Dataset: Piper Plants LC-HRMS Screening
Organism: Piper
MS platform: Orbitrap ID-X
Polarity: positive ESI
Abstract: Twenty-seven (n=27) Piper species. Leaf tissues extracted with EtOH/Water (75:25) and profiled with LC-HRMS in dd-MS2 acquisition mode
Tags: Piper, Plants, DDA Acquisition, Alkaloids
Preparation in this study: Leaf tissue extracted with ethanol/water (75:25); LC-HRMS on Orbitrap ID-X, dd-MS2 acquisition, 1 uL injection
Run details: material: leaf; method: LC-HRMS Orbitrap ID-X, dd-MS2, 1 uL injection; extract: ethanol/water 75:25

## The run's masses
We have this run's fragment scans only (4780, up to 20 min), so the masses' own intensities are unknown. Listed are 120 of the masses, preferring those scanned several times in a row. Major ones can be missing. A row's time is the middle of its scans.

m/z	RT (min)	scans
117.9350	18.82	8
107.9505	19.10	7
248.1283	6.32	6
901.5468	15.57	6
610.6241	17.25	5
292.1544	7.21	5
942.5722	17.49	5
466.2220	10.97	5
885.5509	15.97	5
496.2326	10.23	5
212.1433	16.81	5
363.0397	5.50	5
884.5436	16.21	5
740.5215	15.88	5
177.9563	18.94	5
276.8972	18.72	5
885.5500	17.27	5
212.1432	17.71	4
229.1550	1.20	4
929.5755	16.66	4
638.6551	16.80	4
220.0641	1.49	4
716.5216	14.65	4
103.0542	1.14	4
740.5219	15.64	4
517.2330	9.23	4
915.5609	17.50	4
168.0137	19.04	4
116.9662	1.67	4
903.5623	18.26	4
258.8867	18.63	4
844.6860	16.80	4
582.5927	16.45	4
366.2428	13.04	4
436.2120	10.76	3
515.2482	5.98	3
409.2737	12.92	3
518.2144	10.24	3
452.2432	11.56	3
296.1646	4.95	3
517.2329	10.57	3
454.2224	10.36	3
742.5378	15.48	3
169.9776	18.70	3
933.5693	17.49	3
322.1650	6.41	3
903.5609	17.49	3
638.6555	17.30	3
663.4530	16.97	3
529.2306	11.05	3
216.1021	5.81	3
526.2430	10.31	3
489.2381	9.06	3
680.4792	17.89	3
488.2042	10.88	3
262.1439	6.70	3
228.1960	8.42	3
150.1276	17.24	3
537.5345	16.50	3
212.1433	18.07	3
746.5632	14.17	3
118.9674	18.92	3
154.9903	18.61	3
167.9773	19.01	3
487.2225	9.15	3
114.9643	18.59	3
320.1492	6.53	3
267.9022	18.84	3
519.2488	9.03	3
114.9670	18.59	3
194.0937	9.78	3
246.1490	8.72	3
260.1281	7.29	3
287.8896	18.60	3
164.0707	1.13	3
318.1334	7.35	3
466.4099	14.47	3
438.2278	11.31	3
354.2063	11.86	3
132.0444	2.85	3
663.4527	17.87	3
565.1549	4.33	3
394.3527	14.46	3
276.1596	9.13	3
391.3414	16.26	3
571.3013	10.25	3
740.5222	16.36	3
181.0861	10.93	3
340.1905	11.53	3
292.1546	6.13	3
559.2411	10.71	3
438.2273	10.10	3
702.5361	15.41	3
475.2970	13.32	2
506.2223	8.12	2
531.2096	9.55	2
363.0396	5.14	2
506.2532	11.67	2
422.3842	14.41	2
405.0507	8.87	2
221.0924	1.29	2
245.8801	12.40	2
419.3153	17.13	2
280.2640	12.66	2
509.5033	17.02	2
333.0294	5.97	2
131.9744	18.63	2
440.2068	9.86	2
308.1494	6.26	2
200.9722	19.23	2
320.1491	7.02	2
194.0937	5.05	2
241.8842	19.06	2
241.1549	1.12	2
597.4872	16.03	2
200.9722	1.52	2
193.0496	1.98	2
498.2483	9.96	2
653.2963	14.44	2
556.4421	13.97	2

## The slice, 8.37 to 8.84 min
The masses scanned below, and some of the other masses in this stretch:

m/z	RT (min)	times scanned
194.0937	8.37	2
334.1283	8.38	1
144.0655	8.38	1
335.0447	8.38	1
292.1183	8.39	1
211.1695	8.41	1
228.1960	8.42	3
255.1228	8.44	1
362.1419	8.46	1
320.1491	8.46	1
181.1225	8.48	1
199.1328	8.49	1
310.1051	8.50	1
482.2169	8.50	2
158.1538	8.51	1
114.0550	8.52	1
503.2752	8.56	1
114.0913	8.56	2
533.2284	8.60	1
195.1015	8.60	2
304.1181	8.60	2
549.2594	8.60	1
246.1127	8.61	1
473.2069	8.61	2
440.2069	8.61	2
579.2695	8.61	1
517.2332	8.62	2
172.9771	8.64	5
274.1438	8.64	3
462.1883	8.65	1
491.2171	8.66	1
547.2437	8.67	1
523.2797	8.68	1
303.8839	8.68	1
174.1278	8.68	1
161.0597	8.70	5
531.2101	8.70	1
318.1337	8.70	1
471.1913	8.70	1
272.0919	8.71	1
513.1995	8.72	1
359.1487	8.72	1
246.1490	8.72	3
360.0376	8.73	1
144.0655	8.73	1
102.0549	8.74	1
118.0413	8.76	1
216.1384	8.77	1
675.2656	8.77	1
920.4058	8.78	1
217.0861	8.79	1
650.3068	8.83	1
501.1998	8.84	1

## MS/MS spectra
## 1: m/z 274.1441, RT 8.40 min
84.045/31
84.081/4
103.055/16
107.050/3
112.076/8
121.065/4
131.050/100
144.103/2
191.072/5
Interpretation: Ion C16H20NO3+, likely [M+H]+ of C16H19NO3; structure open. (p = 0.90).
Assigned peaks:
  84.045 C4H6NO+
  84.081 C5H10N+
  103.055 C8H7+
  112.076 C6H10NO+
  121.065 C8H9O+
  131.050 C9H7O+

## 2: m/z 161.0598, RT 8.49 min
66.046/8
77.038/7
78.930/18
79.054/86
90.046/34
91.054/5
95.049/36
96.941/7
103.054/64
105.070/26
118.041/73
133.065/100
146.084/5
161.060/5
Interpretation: Ion formula C10H9O2+; adduct and structure open. (p = 1.00). Likely class: Cinnamic acids and derivatives. May be an in-source fragment.
Assigned peaks:
  77.038 C6H5+
  79.054 C6H7+
  90.046 C7H6+•
  91.054 C7H7+
  95.049 C6H7O+
  103.054 C8H7+
  105.070 C8H9+
  118.041 C8H6O+•
  133.065 C9H9O+
  161.060 C10H9O2+ (precursor)

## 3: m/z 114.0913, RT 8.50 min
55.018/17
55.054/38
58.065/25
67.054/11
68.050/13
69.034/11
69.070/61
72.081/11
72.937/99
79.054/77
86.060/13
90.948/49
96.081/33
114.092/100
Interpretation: Ion C6H12NO+, likely [M+H]+ of C6H11NO; structure open. (p = 0.79).
Assigned peaks:
  55.018 C3H3O+
  55.054 C4H7+
  58.065 C3H8N+
  67.054 C5H7+
  68.050 C4H6N+
  69.034 C4H5O+
  69.070 C5H9+
  72.081 C4H10N+
  79.054 C6H7+
  86.060 C4H8NO+
  96.081 C6H10N+
  114.092 C6H12NO+ (precursor)
Candidates, with the chance of each:
  Caprolactam, OC1=NCCCCC1 as [M+H]+: 0.12
  Aminocaproic acid, NCCCCCC(=O)O as [M+H-H2O]+: 0.04
  Leucine, CC(C)CC(N)C(=O)O as [M+H-H2O]+: 0.04
  3-iminohexan-2-one, CCCC(=N)C(C)=O as [M+H]+: 0.03
  other: 0.77

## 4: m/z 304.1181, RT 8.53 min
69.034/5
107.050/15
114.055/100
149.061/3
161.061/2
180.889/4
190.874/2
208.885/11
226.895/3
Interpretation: Best ion formula, uncertain: C16H18NO5+. (p = 0.72).
Assigned peaks:
  69.034 C4H5O+
  107.050 C7H7O+
  114.055 C5H8NO2+

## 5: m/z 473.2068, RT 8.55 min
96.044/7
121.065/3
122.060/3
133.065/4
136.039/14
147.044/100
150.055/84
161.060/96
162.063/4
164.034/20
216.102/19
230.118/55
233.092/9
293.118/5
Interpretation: Best ion formula, uncertain: C28H29N2O5+. (p = 0.51).
Assigned peaks:
  96.044 C5H6NO+
  133.065 C9H9O+
  136.039 C7H6NO2+
  147.044 C9H7O2+
  150.055 C8H8NO2+
  161.060 C10H9O2+
  164.034 C8H6NO3+
  216.102 C13H14NO2+
  233.092 C12H13N2O3+

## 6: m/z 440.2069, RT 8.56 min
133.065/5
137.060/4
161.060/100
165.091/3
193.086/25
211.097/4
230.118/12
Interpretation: Ion formula C25H30NO6+; adduct and structure open. (p = 0.99).
Assigned peaks:
  133.065 C9H9O+
  161.060 C10H9O2+
  193.086 C11H13O3+
  230.118 C14H16NO2+

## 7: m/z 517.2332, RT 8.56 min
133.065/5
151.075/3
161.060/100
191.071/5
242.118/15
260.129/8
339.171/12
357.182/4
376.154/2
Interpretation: Ion C30H33N2O6+, likely [M+H]+ of C30H32N2O6; structure open. (p = 0.71).
Assigned peaks:
  133.065 C9H9O+
  161.060 C10H9O2+
  191.071 C11H11O3+
  242.118 C15H16NO2+
  339.171 C20H23N2O3+

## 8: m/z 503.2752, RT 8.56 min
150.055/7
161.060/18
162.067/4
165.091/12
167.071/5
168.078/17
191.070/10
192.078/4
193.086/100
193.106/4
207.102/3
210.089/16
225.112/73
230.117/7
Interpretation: Tentative formulas, best first: C27H39N2O7+ 0.62. If C27H39N2O7+: fragments: 230.117 C14H16NO2+, 225.112 C12H17O4+, 193.086 C11H13O3+, 191.070 C11H11O3+, 167.071 C9H11O3+, 165.091 C10H13O2+, 161.060 C10H9O2+, 150.055 C8H8NO2+.

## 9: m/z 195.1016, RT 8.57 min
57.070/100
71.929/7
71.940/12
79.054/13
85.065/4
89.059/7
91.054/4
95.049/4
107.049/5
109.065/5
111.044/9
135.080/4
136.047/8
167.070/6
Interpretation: Ion C11H15O3+, likely [M+H]+ of C11H14O3; structure open. (p = 0.96).
Assigned peaks:
  57.070 C4H9+
  79.054 C6H7+
  85.065 C5H9O+
  91.054 C7H7+
  95.049 C6H7O+
  107.049 C7H7O+
  109.065 C7H9O+
  111.044 C6H7O2+
  135.080 C9H11O+
  167.070 C9H11O3+

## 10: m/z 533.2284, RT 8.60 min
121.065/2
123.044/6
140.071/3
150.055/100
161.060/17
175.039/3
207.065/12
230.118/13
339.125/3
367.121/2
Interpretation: Best ion formula, uncertain: C30H33N2O7+. This ion alone may not settle the call. (p = 0.55).
Assigned peaks:
  123.044 C7H7O2+
  150.055 C8H8NO2+
  161.060 C10H9O2+
  207.065 C11H11O4+

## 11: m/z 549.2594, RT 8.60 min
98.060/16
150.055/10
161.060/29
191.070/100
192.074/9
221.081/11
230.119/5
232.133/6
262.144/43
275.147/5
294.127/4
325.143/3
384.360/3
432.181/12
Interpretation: Best ion formula, uncertain: C31H37N2O7+. (p = 0.62).
Assigned peaks:
  98.060 C5H8NO+
  150.055 C8H8NO2+
  161.060 C10H9O2+
  191.070 C11H11O3+
  221.081 C12H13O4+
  232.133 C14H18NO2+
  262.144 C15H20NO3+
  432.181 C26H26NO5+

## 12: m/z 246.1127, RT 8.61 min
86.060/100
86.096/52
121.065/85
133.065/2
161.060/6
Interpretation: Ion formula C14H16NO3+; adduct and structure open. (p = 0.97).
Assigned peaks:
  86.060 C4H8NO+
  121.065 C8H9O+
  161.060 C10H9O2+

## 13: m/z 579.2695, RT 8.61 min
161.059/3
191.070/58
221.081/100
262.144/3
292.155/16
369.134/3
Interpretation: Best ion formula, uncertain: C32H39N2O8+. (p = 0.54).
Assigned peaks:
  191.070 C11H11O3+
  221.081 C12H13O4+

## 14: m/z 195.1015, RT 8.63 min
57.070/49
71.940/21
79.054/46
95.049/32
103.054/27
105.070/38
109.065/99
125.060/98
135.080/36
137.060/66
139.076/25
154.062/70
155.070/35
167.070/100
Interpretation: Ion C11H15O3+, likely [M+H]+ of C11H14O3; structure open. (p = 0.82).
Assigned peaks:
  57.070 C4H9+
  79.054 C6H7+
  95.049 C6H7O+
  103.054 C8H7+
  105.070 C8H9+
  109.065 C7H9O+
  125.060 C7H9O2+
  135.080 C9H11O+
  137.060 C8H9O2+
  139.076 C8H11O2+
  154.062 C8H10O3+•
  155.070 C8H11O3+
  167.070 C9H11O3+
Candidates for C11H14O3 [M+H]+, with the chance of each:
  3,5-dimethoxy-4-prop-2-enylphenol, C=CCc1c(OC)cc(O)cc1OC: 0.09
  3,5-dimethoxy-2-[(E)-prop-1-enyl]phenol, CC=Cc1c(O)cc(OC)cc1OC (in silico): 0.08
  5,7-dimethoxy-3,4-dihydro-2H-chromene, COc1cc(OC)c2c(c1)OCCC2: 0.03
  other: 0.80

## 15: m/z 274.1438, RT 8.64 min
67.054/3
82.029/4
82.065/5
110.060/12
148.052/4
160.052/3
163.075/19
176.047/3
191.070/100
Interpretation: Ion C16H20NO3+, likely [M+H]+ of C16H19NO3; structure open. (p = 0.98). Likely class: Cinnamic acids and derivatives.
Assigned peaks:
  82.029 C4H4NO+
  82.065 C5H8N+
  110.060 C6H8NO+
  163.075 C10H11O2+
  191.070 C11H11O3+
Candidates for C16H19NO3 [M+H]+, with the chance of each:
  COc1ccc(C=CC(=O)N2CC=CCC2)cc1OC (in silico): 0.19
  other: 0.81

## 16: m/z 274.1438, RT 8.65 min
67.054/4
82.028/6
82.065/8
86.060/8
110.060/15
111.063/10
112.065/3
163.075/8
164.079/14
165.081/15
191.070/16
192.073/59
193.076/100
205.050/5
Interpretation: Best ion formula, uncertain: C16H20NO3+. Much of the strong signal is not assigned to this ion.

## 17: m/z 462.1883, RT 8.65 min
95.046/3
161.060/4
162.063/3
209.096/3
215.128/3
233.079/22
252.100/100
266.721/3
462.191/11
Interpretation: Ion formula C25H29NNaO6+; adduct and structure open. This ion alone may not settle the call. (p = 0.97).
Assigned peaks:
  161.060 C10H9O2+
  233.079 C11H14NaO4+
  252.100 C14H15NNaO2+
  462.191 C25H29NNaO6+ (precursor)

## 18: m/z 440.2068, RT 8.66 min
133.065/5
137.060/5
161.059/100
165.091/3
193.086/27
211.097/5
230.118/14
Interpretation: Ion formula C25H30NO6+; adduct and structure open. (p = 0.99).
Assigned peaks:
  133.065 C9H9O+
  137.060 C8H9O2+
  161.059 C10H9O2+
  193.086 C11H13O3+
  211.097 C11H15O4+
  230.118 C14H16NO2+

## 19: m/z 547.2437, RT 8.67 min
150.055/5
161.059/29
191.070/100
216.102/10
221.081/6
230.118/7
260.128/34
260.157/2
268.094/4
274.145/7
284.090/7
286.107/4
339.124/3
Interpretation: Best ion formula, uncertain: C31H35N2O7+. (p = 0.53).
Assigned peaks:
  150.055 C8H8NO2+
  161.059 C10H9O2+
  191.070 C11H11O3+
  216.102 C13H14NO2+
  221.081 C12H13O4+
  230.118 C14H16NO2+
  260.128 C15H18NO3+
  284.090 C16H14NO4+
  286.107 C16H16NO4+

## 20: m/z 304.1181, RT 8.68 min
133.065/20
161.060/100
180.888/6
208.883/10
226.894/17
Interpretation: Ion formula C16H18NO5+; adduct and structure open. (p = 0.96). Likely class: Cinnamic acids and derivatives.
Assigned peaks:
  133.065 C9H9O+
  161.060 C10H9O2+

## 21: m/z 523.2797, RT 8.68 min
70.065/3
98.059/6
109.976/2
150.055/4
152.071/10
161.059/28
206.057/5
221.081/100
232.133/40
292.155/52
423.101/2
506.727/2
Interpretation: By mass alone: 152.071 C8H10NO2+, 98.059 C5H8NO+.

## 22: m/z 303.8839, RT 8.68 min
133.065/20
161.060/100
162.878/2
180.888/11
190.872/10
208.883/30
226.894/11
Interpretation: Reads as inorganic or metal-containing ion. This scan alone may not settle the call. (p = 0.78)

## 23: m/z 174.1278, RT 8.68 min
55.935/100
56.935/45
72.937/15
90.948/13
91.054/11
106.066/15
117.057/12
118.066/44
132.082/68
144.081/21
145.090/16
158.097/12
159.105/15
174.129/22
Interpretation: Best ion formula, uncertain: C12H16N+. This spectrum alone may not be enough to confirm it.

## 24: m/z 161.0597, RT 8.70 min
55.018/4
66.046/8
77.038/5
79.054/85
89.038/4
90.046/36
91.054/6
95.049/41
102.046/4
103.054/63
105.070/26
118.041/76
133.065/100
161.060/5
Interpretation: Ion formula C10H9O2+; adduct and structure open. (p = 0.99).
Assigned peaks:
  77.038 C6H5+
  79.054 C6H7+
  89.038 C7H5+
  90.046 C7H6+•
  91.054 C7H7+
  95.049 C6H7O+
  103.054 C8H7+
  105.070 C8H9+
  118.041 C8H6O+•
  133.065 C9H9O+
  161.060 C10H9O2+ (precursor)

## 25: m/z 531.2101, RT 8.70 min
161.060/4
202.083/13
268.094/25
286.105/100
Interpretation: Tentative formulas, best first: C28H32N2NaO7+ 0.23.

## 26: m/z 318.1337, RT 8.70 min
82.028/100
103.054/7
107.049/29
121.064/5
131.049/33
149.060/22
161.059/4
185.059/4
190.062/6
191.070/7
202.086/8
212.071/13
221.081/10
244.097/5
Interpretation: Ion C17H20NO5+, likely [M+H]+ of C17H19NO5; structure open. (p = 0.98).
Assigned peaks:
  82.028 C4H4NO+
  103.054 C8H7+
  107.049 C7H7O+
  121.064 C8H9O+
  131.049 C9H7O+
  149.060 C9H9O2+
  185.059 C12H9O2+
  191.070 C11H11O3+
  202.086 C12H12NO2+
  212.071 C13H10NO2+
  221.081 C12H13O4+
  244.097 C14H14NO3+
Candidates for C17H19NO5 [M+H]+, with the chance of each:
  Piperlongumine, COc1cc(C=CC(=O)N2CCC=CC2=O)cc(OC)c1OC: 0.17
  other: 0.83

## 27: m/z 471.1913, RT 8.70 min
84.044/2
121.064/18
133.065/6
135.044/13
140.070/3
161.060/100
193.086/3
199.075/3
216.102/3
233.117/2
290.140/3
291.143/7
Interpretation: Best ion formula, uncertain: C28H27N2O5+. (p = 0.84).
Assigned peaks:
  121.064 C8H9O+
  133.065 C9H9O+
  135.044 C8H7O2+
  161.060 C10H9O2+

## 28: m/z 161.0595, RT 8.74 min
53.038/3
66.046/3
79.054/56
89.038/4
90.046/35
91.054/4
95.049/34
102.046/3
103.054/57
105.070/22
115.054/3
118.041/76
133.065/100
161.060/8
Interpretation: Ion formula C10H9O2+; adduct and structure open. (p = 0.99).
Assigned peaks:
  79.054 C6H7+
  90.046 C7H6+•
  91.054 C7H7+
  95.049 C6H7O+
  103.054 C8H7+
  105.070 C8H9+
  118.041 C8H6O+•
  133.065 C9H9O+
  161.060 C10H9O2+ (precursor)

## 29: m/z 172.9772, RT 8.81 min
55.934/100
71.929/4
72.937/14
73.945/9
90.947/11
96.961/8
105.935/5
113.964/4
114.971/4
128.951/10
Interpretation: Reads as inorganic or metal-containing ion. (p = 0.80)

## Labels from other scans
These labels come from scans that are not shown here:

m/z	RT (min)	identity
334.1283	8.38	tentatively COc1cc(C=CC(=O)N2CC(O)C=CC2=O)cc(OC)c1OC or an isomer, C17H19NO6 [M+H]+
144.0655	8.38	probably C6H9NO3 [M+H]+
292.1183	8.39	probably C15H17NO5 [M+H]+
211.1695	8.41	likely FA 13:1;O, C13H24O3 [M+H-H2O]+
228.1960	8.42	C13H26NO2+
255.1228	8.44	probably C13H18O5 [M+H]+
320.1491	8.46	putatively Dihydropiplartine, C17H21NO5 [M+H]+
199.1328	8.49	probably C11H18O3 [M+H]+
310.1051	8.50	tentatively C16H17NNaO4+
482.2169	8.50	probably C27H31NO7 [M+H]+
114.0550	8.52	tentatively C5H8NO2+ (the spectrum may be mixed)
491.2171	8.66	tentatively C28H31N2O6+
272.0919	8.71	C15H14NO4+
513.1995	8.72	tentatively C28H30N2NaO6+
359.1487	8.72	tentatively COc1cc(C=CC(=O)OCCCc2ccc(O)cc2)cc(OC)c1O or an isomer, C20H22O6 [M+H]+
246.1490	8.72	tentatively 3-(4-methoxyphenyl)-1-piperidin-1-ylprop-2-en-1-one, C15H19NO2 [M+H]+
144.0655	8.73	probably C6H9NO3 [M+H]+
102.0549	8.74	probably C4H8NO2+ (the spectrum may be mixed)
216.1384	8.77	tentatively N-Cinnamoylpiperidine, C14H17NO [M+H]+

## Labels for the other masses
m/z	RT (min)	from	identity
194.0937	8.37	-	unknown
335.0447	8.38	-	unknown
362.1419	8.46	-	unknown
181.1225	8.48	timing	probably [M+H-H2O]+ of the molecule that gives 199.1328 (C11H18O3)
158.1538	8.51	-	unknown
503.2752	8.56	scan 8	unknown
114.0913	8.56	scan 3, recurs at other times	probably C6H11NO [M+H]+ (perhaps background, or a peak's tail)
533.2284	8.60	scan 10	tentatively C30H33N2O7+
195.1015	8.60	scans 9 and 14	probably C11H14O3 [M+H]+
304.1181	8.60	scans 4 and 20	tentatively C16H18NO5+
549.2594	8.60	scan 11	tentatively C31H37N2O7+
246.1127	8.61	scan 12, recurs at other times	C14H16NO3+ (perhaps background, or a peak's tail)
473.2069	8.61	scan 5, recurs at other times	tentatively C28H29N2O5+ (perhaps background, or a peak's tail)
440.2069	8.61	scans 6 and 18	C25H30NO6+
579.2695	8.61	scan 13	tentatively C32H39N2O8+
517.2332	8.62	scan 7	probably C30H32N2O6 [M+H]+
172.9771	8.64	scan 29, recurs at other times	probably an inorganic or metal-containing ion (perhaps background, or a peak's tail)
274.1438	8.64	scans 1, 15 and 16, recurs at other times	probably C16H19NO3 [M+H]+ (perhaps background, or a peak's tail)
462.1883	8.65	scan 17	probably C25H29NNaO6+
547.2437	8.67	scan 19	tentatively C31H35N2O7+
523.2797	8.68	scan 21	unknown
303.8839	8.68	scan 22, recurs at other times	probably an inorganic or metal-containing ion (perhaps background, or a peak's tail)
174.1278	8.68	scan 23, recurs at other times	tentatively C12H16N+ (perhaps background, or a peak's tail)
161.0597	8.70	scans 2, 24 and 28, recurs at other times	C10H9O2+ (perhaps background, or a peak's tail)
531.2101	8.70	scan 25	unknown
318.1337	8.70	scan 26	probably C17H19NO5 [M+H]+
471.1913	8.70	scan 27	tentatively C28H27N2O5+
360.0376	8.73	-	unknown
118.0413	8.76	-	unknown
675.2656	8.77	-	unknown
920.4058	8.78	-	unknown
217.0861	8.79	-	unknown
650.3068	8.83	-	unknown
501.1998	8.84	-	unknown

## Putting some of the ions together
- At 8.49 min, 2 masses probably come from one molecule, C11H18O3: 199.1328 [M+H]+ and 181.1225 [M+H-H2O]+.